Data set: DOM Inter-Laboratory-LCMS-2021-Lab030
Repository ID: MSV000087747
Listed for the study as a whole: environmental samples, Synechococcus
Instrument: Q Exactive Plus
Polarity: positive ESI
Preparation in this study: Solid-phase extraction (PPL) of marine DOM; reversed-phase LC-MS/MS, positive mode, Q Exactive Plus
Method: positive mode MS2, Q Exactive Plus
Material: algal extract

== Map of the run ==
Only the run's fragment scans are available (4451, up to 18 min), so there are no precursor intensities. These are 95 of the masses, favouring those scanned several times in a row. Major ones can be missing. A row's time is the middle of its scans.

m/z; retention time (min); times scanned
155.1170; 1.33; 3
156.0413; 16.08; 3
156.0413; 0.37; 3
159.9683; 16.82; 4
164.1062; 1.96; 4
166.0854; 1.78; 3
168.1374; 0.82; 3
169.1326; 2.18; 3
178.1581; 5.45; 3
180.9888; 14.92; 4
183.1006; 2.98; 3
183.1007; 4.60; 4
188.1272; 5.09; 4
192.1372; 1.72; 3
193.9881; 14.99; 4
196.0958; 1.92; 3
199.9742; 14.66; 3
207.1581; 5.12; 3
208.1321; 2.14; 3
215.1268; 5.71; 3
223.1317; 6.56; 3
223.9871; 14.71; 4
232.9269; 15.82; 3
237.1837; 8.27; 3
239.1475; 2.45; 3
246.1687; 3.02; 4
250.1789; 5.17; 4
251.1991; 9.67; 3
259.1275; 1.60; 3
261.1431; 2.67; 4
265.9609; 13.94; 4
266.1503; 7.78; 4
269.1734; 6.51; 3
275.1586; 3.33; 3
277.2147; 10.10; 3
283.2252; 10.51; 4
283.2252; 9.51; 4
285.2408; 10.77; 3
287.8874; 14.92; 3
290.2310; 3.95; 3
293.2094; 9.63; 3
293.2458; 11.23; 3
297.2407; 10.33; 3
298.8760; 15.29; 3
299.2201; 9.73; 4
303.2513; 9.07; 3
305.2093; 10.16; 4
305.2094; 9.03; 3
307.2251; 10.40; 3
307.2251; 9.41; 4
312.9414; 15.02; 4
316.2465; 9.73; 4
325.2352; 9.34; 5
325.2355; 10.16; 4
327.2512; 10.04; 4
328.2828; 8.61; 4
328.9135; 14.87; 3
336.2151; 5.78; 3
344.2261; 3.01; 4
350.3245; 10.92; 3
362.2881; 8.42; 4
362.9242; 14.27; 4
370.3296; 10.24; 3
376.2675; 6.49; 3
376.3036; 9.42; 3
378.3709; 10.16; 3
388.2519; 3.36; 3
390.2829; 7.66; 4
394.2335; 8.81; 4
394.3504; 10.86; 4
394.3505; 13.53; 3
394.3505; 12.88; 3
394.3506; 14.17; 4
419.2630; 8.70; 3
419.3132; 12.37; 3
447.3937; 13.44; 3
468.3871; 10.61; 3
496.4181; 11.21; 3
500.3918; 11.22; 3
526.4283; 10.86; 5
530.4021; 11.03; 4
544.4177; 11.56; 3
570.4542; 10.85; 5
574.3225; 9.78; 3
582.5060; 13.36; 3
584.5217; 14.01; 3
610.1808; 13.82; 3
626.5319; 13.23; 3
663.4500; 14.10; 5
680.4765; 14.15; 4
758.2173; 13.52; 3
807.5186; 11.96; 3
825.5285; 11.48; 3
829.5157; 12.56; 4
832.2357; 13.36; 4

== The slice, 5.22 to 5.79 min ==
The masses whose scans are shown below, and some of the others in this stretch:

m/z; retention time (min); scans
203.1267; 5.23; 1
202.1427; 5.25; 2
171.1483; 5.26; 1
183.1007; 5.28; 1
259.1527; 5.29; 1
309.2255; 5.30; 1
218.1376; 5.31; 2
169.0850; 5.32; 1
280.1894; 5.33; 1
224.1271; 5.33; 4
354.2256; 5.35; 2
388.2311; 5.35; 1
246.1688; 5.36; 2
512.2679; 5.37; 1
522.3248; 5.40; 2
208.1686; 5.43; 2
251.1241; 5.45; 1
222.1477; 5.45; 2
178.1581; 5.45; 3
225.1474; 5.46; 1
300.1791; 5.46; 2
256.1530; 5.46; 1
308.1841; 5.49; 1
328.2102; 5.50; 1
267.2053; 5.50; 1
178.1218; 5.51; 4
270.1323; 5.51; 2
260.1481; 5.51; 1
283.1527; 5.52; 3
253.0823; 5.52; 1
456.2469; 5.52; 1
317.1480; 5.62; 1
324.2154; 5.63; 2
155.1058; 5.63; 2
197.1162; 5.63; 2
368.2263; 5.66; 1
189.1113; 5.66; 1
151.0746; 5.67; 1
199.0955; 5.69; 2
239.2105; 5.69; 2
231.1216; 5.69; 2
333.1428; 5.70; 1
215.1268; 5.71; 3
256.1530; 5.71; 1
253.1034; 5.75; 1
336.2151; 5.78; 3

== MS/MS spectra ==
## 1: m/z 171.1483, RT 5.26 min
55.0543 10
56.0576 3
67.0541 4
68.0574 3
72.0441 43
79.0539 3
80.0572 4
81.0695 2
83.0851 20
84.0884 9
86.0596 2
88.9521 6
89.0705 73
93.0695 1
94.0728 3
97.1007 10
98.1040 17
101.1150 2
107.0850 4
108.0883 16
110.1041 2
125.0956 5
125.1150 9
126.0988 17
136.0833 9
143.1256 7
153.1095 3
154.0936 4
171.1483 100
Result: Likely formula C9H18N2O ([M+H]+, ion C9H19N2O+).
Peaks: 55.0543: C4H7+; 67.0541: C5H7+; 72.0441: C3H6NO+; 79.0539: C6H7+; 83.0851: C6H11+; 89.0705: C3H9N2O+; 97.1007: C7H13+; 107.0850: C8H11+; 125.0956: C8H13O+; 171.1483: precursor

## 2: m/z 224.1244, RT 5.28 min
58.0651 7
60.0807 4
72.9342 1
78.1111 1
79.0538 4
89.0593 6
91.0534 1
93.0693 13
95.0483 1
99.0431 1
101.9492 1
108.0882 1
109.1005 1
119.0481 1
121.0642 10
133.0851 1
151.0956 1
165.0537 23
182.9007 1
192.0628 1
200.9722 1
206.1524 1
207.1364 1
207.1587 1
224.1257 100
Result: Likely formula C10H19NO3 ([M+Na]+, ion C10H19NNaO3+). This ion alone may not settle the call.
Peaks: 58.0651: C3H8N+; 60.0807: C3H10N+; 79.0538: C6H7+; 89.0593: C4H9O2+; 93.0693: C7H9+; 121.0642: C8H9O+; 133.0851: C6H13O3+; 224.1257: precursor

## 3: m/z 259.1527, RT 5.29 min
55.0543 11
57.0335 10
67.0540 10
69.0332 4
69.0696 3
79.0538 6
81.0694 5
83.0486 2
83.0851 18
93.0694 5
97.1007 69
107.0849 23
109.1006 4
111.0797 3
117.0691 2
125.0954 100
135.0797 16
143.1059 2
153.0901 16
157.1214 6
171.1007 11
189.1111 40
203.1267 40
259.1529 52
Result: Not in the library, but it fragments like Diethyl 2-methyl-3-oxosuccinate (CCOC(=O)C(=O)C(C)C(=O)OCC) offset by +56.0626 = +C4H8. 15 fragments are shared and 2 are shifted. Ion C13H23O5+, neutral C13H22O5. The formula is firmer than the structure.
Peaks: 55.0543: C4H7+; 57.0335: C3H5O+; 67.0540: C5H7+; 69.0332: C4H5O+; 69.0696: C5H9+; 79.0538: C6H7+; 81.0694: C6H9+; 83.0851: C6H11+; 93.0694: C7H9+; 97.1007: C7H13+; 107.0849: C8H11+; 125.0954: C8H13O+; 135.0797: C9H11O+; 153.0901: C9H13O2+; 157.1214: C9H17O2+; 203.1267: C10H19O4+; 259.1529: precursor

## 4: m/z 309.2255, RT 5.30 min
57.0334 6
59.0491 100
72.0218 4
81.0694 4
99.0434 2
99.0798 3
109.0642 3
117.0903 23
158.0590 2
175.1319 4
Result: Likely formula C15H32O6 ([M+H]+, ion C15H33O6+).
Possible structures for C15H32O6 [M+H]+ (probability): PPG (5), CC(O)COC(C)COC(C)COC(C)COC(C)CO 0.28; CC(O)COCC(C)OC(C)COCC(C)OC(C)CO 0.08; CC(O)COC(C)COCC(C)OCC(C)OCC(C)O 0.04; OCCCOCCCOCCCOCCCOCCCO 0.03; none of these 0.57
Peaks: 57.0334: C3H5O+; 59.0491: C3H7O+; 117.0903: C6H13O2+

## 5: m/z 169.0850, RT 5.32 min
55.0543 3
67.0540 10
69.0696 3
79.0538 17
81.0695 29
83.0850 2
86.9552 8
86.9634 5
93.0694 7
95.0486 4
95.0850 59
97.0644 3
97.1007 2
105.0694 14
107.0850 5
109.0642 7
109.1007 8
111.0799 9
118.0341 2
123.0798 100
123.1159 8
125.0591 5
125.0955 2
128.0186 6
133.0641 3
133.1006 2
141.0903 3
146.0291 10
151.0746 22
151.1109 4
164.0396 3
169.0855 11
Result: Level 3: related to the [M+H]+ ion of Terrein, CCCC1CC(=O)C(=O)C1=O, with +CH2 (+14.0157 Da). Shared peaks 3, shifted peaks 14. That gives C9H12O3 ([M+H]+). The formula is firmer than the structure.
Peaks: 55.0543: C4H7+; 67.0540: C5H7+; 69.0696: C5H9+; 79.0538: C6H7+; 81.0695: C6H9+; 93.0694: C7H9+; 95.0486: C6H7O+; 95.0850: C7H11+; 97.0644: C6H9O+; 105.0694: C8H9+; 107.0850: C8H11+; 109.0642: C7H9O+; 111.0799: C7H11O+; 123.0798: C8H11O+; 125.0591: C7H9O2+; 133.0641: C9H9O+; 141.0903: C8H13O2+; 151.0746: C9H11O2+; 169.0855: precursor

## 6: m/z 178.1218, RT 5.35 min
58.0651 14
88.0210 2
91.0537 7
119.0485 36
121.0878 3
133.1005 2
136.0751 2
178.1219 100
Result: Composition C11H16NO+; not identified further.
Peaks: 58.0651: C3H8N+; 91.0537: C7H7+; 119.0485: C8H7O+; 133.1005: C10H13+; 136.0751: C8H10NO+; 178.1219: precursor

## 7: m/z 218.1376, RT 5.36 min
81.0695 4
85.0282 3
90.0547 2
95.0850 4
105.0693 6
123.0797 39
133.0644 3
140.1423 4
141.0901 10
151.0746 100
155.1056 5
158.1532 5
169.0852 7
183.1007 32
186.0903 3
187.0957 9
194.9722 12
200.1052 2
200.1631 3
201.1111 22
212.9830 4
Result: Composition C10H20NO4+; not identified further.
Peaks: 95.0850: C7H11+; 105.0693: C8H9+; 123.0797: C8H11O+; 141.0901: C8H13O2+; 151.0746: C9H11O2+; 155.1056: C9H15O2+; 169.0852: C9H13O3+; 183.1007: C10H15O3+; 187.0957: C9H15O4+; 201.1111: C10H17O4+

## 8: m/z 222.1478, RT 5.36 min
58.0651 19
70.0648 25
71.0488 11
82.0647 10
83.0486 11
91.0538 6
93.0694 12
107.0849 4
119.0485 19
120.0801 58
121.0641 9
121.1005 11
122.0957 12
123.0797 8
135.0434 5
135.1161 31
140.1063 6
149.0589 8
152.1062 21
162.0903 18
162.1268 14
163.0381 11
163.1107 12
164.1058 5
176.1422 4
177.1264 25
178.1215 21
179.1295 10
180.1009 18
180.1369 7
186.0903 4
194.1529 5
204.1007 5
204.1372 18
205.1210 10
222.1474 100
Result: Tentative composition C13H20NO2+.
Peaks: 58.0651: C3H8N+; 70.0648: C4H8N+; 71.0488: C4H7O+; 82.0647: C5H8N+; 83.0486: C5H7O+; 91.0538: C7H7+; 93.0694: C7H9+; 107.0849: C8H11+; 119.0485: C8H7O+; 120.0801: C8H10N+; 121.0641: C8H9O+; 121.1005: C9H13+; 122.0957: C8H12N+; 123.0797: C8H11O+; 135.0434: C8H7O2+; 135.1161: C10H15+; 140.1063: C8H14NO+; 149.0589: C9H9O2+; 152.1062: C9H14NO+; 162.0903: C10H12NO+; 162.1268: C11H16N+; 163.1107: C11H15O+; 164.1058: C10H14NO+; 176.1422: C12H18N+; 177.1264: C12H17O+; 178.1215: C11H16NO+; 179.1295: C11H17NO+•; 180.1009: C10H14NO2+; 180.1369: C11H18NO+; 194.1529: C12H20NO+; 204.1372: C13H18NO+; 205.1210: C13H17O2+; 222.1474: precursor

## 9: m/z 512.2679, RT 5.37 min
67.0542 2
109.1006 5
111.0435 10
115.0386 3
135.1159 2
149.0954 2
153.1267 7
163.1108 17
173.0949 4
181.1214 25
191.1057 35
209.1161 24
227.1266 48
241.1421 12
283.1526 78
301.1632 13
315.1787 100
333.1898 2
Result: Likely formula C22H38O12 ([M+NH4]+, ion C22H42NO12+).
Peaks: 109.1006: C8H13+; 111.0435: C6H7O2+; 153.1267: C10H17O+; 163.1108: C11H15O+; 181.1214: C11H17O2+; 191.1057: C12H15O2+; 209.1161: C12H17O3+; 227.1266: C12H19O4+; 241.1421: C13H21O4+; 301.1632: C15H25O6+; 315.1787: C16H27O6+

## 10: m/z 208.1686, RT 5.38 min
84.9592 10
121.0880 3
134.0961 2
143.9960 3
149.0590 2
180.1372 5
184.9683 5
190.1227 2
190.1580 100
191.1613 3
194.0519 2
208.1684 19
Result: Likely formula C13H21NO ([M+H]+, ion C13H22NO+).
Possible structures for C13H21NO [M+H]+ (probability): 2-(pentan-2-ylamino)-1-phenylethanol, CCCC(C)NCC(O)c1ccccc1 0.06; 2-(pentylamino)-1-phenylethanol, CCCCCNCC(O)c1ccccc1 0.03; 2-(3-methylbutylamino)-1-phenylethanol, CC(C)CCNCC(O)c1ccccc1 0.03; none of these 0.88
Peaks: 180.1372: C11H18NO+; 190.1580: C13H20N+; 208.1684: precursor

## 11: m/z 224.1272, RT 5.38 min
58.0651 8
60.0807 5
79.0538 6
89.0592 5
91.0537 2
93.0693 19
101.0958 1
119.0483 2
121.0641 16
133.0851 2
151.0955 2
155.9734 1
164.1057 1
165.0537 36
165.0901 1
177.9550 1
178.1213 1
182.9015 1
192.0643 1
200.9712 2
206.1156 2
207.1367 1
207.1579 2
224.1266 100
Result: Composition C12H18NO3+; not identified further.
Peaks: 58.0651: C3H8N+; 60.0807: C3H10N+; 79.0538: C6H7+; 91.0537: C7H7+; 93.0693: C7H9+; 119.0483: C8H7O+; 121.0641: C8H9O+; 165.0537: C9H9O3+; 206.1156: C12H16NO2+; 224.1266: precursor

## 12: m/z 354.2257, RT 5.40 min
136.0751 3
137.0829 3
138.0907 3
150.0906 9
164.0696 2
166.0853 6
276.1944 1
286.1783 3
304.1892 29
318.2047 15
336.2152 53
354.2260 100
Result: Likely formula C19H31NO5 ([M+H]+, ion C19H32NO5+).
Peaks: 136.0751: C8H10NO+; 138.0907: C8H12NO+; 150.0906: C9H12NO+; 166.0853: C9H12NO2+; 286.1783: C18H24NO2+; 304.1892: C18H26NO3+; 318.2047: C19H28NO3+; 336.2152: C19H30NO4+; 354.2260: precursor

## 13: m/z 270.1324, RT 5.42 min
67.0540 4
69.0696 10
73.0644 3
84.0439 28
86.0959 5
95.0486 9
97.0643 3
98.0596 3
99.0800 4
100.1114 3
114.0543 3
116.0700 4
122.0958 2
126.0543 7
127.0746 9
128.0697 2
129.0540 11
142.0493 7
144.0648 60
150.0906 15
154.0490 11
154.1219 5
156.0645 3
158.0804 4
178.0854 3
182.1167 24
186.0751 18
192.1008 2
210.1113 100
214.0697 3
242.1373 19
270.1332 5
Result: Composition C13H20NO5+; not identified further. Likely class: Carboxylic acids and derivatives.
Peaks: 67.0540: C5H7+; 69.0696: C5H9+; 84.0439: C4H6NO+; 86.0959: C5H12N+; 95.0486: C6H7O+; 116.0700: C5H10NO2+; 126.0543: C6H8NO2+; 127.0746: C7H11O2+; 129.0540: C6H9O3+; 142.0493: C6H8NO3+; 144.0648: C6H10NO3+; 150.0906: C9H12NO+; 154.0490: C7H8NO3+; 154.1219: C9H16NO+; 158.0804: C7H12NO3+; 182.1167: C10H16NO2+; 186.0751: C8H12NO4+; 210.1113: C11H16NO3+; 242.1373: C12H20NO4+; 270.1332: precursor

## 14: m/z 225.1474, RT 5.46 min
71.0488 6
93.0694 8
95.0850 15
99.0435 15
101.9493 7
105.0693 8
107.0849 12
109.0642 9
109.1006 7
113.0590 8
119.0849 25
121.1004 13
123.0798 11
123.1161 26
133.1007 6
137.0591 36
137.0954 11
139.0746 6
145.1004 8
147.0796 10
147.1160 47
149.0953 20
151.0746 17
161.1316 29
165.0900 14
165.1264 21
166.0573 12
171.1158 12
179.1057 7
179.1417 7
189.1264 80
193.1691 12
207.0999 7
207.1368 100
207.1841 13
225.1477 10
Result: Composition C13H21O3+; not identified further.
Peaks: 71.0488: C4H7O+; 93.0694: C7H9+; 95.0850: C7H11+; 99.0435: C5H7O2+; 105.0693: C8H9+; 107.0849: C8H11+; 109.0642: C7H9O+; 109.1006: C8H13+; 113.0590: C6H9O2+; 119.0849: C9H11+; 121.1004: C9H13+; 123.0798: C8H11O+; 123.1161: C9H15+; 133.1007: C10H13+; 137.0591: C8H9O2+; 137.0954: C9H13O+; 139.0746: C8H11O2+; 145.1004: C11H13+; 147.0796: C10H11O+; 147.1160: C11H15+; 149.0953: C10H13O+; 151.0746: C9H11O2+; 161.1316: C12H17+; 165.0900: C10H13O2+; 165.1264: C11H17O+; 171.1158: C13H15+; 179.1057: C11H15O2+; 179.1417: C12H19O+; 189.1264: C13H17O+; 207.1368: C13H19O2+; 225.1477: precursor

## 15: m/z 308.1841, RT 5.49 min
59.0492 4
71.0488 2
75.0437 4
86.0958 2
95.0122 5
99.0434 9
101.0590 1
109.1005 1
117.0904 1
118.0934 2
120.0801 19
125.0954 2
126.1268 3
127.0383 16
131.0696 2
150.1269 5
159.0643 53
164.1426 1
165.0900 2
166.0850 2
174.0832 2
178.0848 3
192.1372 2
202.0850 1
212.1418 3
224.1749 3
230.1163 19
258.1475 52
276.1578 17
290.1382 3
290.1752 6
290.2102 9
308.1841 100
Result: Likely formula C17H25NO4 ([M+H]+, ion C17H26NO4+).
Peaks: 59.0492: C3H7O+; 75.0437: C3H7O2+; 86.0958: C5H12N+; 95.0122: C5H3O2+; 99.0434: C5H7O2+; 120.0801: C8H10N+; 126.1268: C8H16N+; 127.0383: C6H7O3+; 150.1269: C10H16N+; 159.0643: C7H11O4+; 178.0848: C10H12NO2+; 212.1418: C15H18N+; 230.1163: C14H16NO2+; 258.1475: C16H20NO2+; 276.1578: C16H22NO3+; 308.1841: precursor

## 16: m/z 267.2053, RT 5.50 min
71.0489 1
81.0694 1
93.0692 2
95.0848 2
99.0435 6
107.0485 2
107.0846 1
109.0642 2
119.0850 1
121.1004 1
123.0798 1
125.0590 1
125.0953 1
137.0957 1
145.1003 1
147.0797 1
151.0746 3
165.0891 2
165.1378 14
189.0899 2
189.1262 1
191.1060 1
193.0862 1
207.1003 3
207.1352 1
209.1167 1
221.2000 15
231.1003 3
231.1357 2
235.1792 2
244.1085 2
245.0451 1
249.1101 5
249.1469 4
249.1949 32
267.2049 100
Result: Tentative composition C15H27N2O2+.
Peaks: 71.0489: C4H7O+; 81.0694: C6H9+; 93.0692: C7H9+; 95.0848: C7H11+; 99.0435: C5H7O2+; 107.0485: C7H7O+; 107.0846: C8H11+; 109.0642: C7H9O+; 123.0798: C8H11O+; 125.0590: C7H9O2+; 125.0953: C8H13O+; 151.0746: C9H11O2+; 165.0891: C10H13O2+; 165.1378: C10H17N2+; 221.2000: C14H25N2+; 235.1792: C14H23N2O+; 249.1949: C15H25N2O+; 267.2049: precursor

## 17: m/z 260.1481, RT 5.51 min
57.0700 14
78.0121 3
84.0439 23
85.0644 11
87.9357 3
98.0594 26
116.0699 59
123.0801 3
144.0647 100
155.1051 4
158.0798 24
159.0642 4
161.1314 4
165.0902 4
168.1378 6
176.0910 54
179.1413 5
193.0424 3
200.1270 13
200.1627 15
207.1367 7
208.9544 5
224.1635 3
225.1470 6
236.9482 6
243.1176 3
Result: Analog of aminoadipic acid-C5:0 (CCCCC(=O)NC(CCCC(=O)O)C(=O)O); mass difference +14.0157, +CH2. (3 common, 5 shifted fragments) Likely C12H21NO5, observed as [M+H]+. Treat the relationship as a lead only.
Peaks: 57.0700: C4H9+; 84.0439: C4H6NO+; 85.0644: C5H9O+; 98.0594: C5H8NO+; 116.0699: C5H10NO2+; 144.0647: C6H10NO3+; 158.0798: C7H12NO3+; 159.0642: C7H11O4+; 176.0910: C7H14NO4+

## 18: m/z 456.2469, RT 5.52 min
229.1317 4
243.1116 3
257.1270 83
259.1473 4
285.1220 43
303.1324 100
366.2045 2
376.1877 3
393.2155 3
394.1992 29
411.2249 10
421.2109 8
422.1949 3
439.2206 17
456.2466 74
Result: Composition C25H34N3O5+; not identified further.
Peaks: 229.1317: C14H17N2O+; 257.1270: C15H17N2O2+; 259.1473: C20H19+; 285.1220: C16H17N2O3+; 303.1324: C16H19N2O4+; 394.1992: C24H28NO4+; 411.2249: C24H31N2O4+; 421.2109: C25H29N2O4+; 439.2206: C25H31N2O5+; 456.2466: precursor

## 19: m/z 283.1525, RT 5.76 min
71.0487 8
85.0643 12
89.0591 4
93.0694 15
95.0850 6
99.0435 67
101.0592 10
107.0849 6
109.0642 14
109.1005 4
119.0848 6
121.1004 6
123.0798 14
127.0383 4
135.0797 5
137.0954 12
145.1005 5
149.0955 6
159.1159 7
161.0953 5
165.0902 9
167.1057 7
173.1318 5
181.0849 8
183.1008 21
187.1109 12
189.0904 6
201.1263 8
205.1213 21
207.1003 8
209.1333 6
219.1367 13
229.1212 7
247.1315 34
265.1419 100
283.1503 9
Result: Composition C15H23O5+; not identified further. This ion alone may not settle the call.
Peaks: 71.0487: C4H7O+; 85.0643: C5H9O+; 89.0591: C4H9O2+; 93.0694: C7H9+; 95.0850: C7H11+; 99.0435: C5H7O2+; 101.0592: C5H9O2+; 107.0849: C8H11+; 109.0642: C7H9O+; 109.1005: C8H13+; 119.0848: C9H11+; 121.1004: C9H13+; 123.0798: C8H11O+; 127.0383: C6H7O3+; 135.0797: C9H11O+; 137.0954: C9H13O+; 145.1005: C11H13+; 149.0955: C10H13O+; 159.1159: C12H15+; 161.0953: C11H13O+; 165.0902: C10H13O2+; 167.1057: C10H15O2+; 173.1318: C13H17+; 181.0849: C10H13O3+; 183.1008: C10H15O3+; 187.1109: C13H15O+; 189.0904: C12H13O2+; 201.1263: C14H17O+; 205.1213: C13H17O2+; 207.1003: C12H15O3+; 219.1367: C14H19O2+; 229.1212: C15H17O2+; 247.1315: C15H19O3+; 265.1419: C15H21O4+; 283.1503: precursor

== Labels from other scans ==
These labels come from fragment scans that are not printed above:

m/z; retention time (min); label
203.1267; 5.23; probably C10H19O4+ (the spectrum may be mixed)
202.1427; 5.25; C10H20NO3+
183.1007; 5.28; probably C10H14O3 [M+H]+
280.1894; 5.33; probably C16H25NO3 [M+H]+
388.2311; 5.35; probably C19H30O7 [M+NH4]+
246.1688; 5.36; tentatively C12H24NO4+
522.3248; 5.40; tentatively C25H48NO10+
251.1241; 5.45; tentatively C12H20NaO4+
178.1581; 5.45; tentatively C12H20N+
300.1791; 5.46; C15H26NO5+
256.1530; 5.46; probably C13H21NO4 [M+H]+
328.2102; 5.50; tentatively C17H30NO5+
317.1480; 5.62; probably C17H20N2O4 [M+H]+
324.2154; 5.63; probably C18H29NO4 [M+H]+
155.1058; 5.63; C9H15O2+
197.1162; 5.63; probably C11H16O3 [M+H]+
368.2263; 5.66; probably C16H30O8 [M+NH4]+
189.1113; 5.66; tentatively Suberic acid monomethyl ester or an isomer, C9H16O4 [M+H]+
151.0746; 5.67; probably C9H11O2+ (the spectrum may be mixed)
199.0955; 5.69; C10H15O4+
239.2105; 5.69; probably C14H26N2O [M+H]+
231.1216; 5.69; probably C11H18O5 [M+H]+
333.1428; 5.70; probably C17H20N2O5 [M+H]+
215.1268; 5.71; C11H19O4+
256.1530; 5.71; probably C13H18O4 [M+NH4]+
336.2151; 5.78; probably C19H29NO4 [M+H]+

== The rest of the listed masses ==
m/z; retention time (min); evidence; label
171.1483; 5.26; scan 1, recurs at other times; probably C9H18N2O [M+H]+ (perhaps background, or a peak's tail)
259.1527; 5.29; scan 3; C13H23O5+
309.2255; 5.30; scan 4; probably C15H32O6 [M+H]+
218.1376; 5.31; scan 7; C10H20NO4+
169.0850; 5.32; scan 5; probably C9H12O3 [M+H]+
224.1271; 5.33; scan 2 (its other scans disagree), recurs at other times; probably C10H19NO3 [M+Na]+ (perhaps background, or a peak's tail)
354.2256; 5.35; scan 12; probably C19H31NO5 [M+H]+
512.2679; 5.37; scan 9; probably C22H38O12 [M+NH4]+
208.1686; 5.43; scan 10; probably C13H21NO [M+H]+
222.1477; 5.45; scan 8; tentatively C13H20NO2+
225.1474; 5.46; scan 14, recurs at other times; C13H21O3+ (perhaps background, or a peak's tail)
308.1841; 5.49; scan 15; probably C17H25NO4 [M+H]+
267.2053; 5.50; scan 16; tentatively C15H27N2O2+
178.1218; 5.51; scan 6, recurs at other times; C11H16NO+ (perhaps background, or a peak's tail)
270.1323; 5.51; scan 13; C13H20NO5+
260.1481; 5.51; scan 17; probably C12H21NO5 [M+H]+
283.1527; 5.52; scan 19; probably C15H23O5+
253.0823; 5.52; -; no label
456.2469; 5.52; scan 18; C25H34N3O5+
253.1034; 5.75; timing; probably [M+Na]+ of the molecule that gives 231.1216 (C11H18O5)

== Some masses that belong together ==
- At 5.69 min, 2 masses probably come from one molecule, C11H18O5: 231.1216 [M+H]+ and 253.1034 [M+Na]+.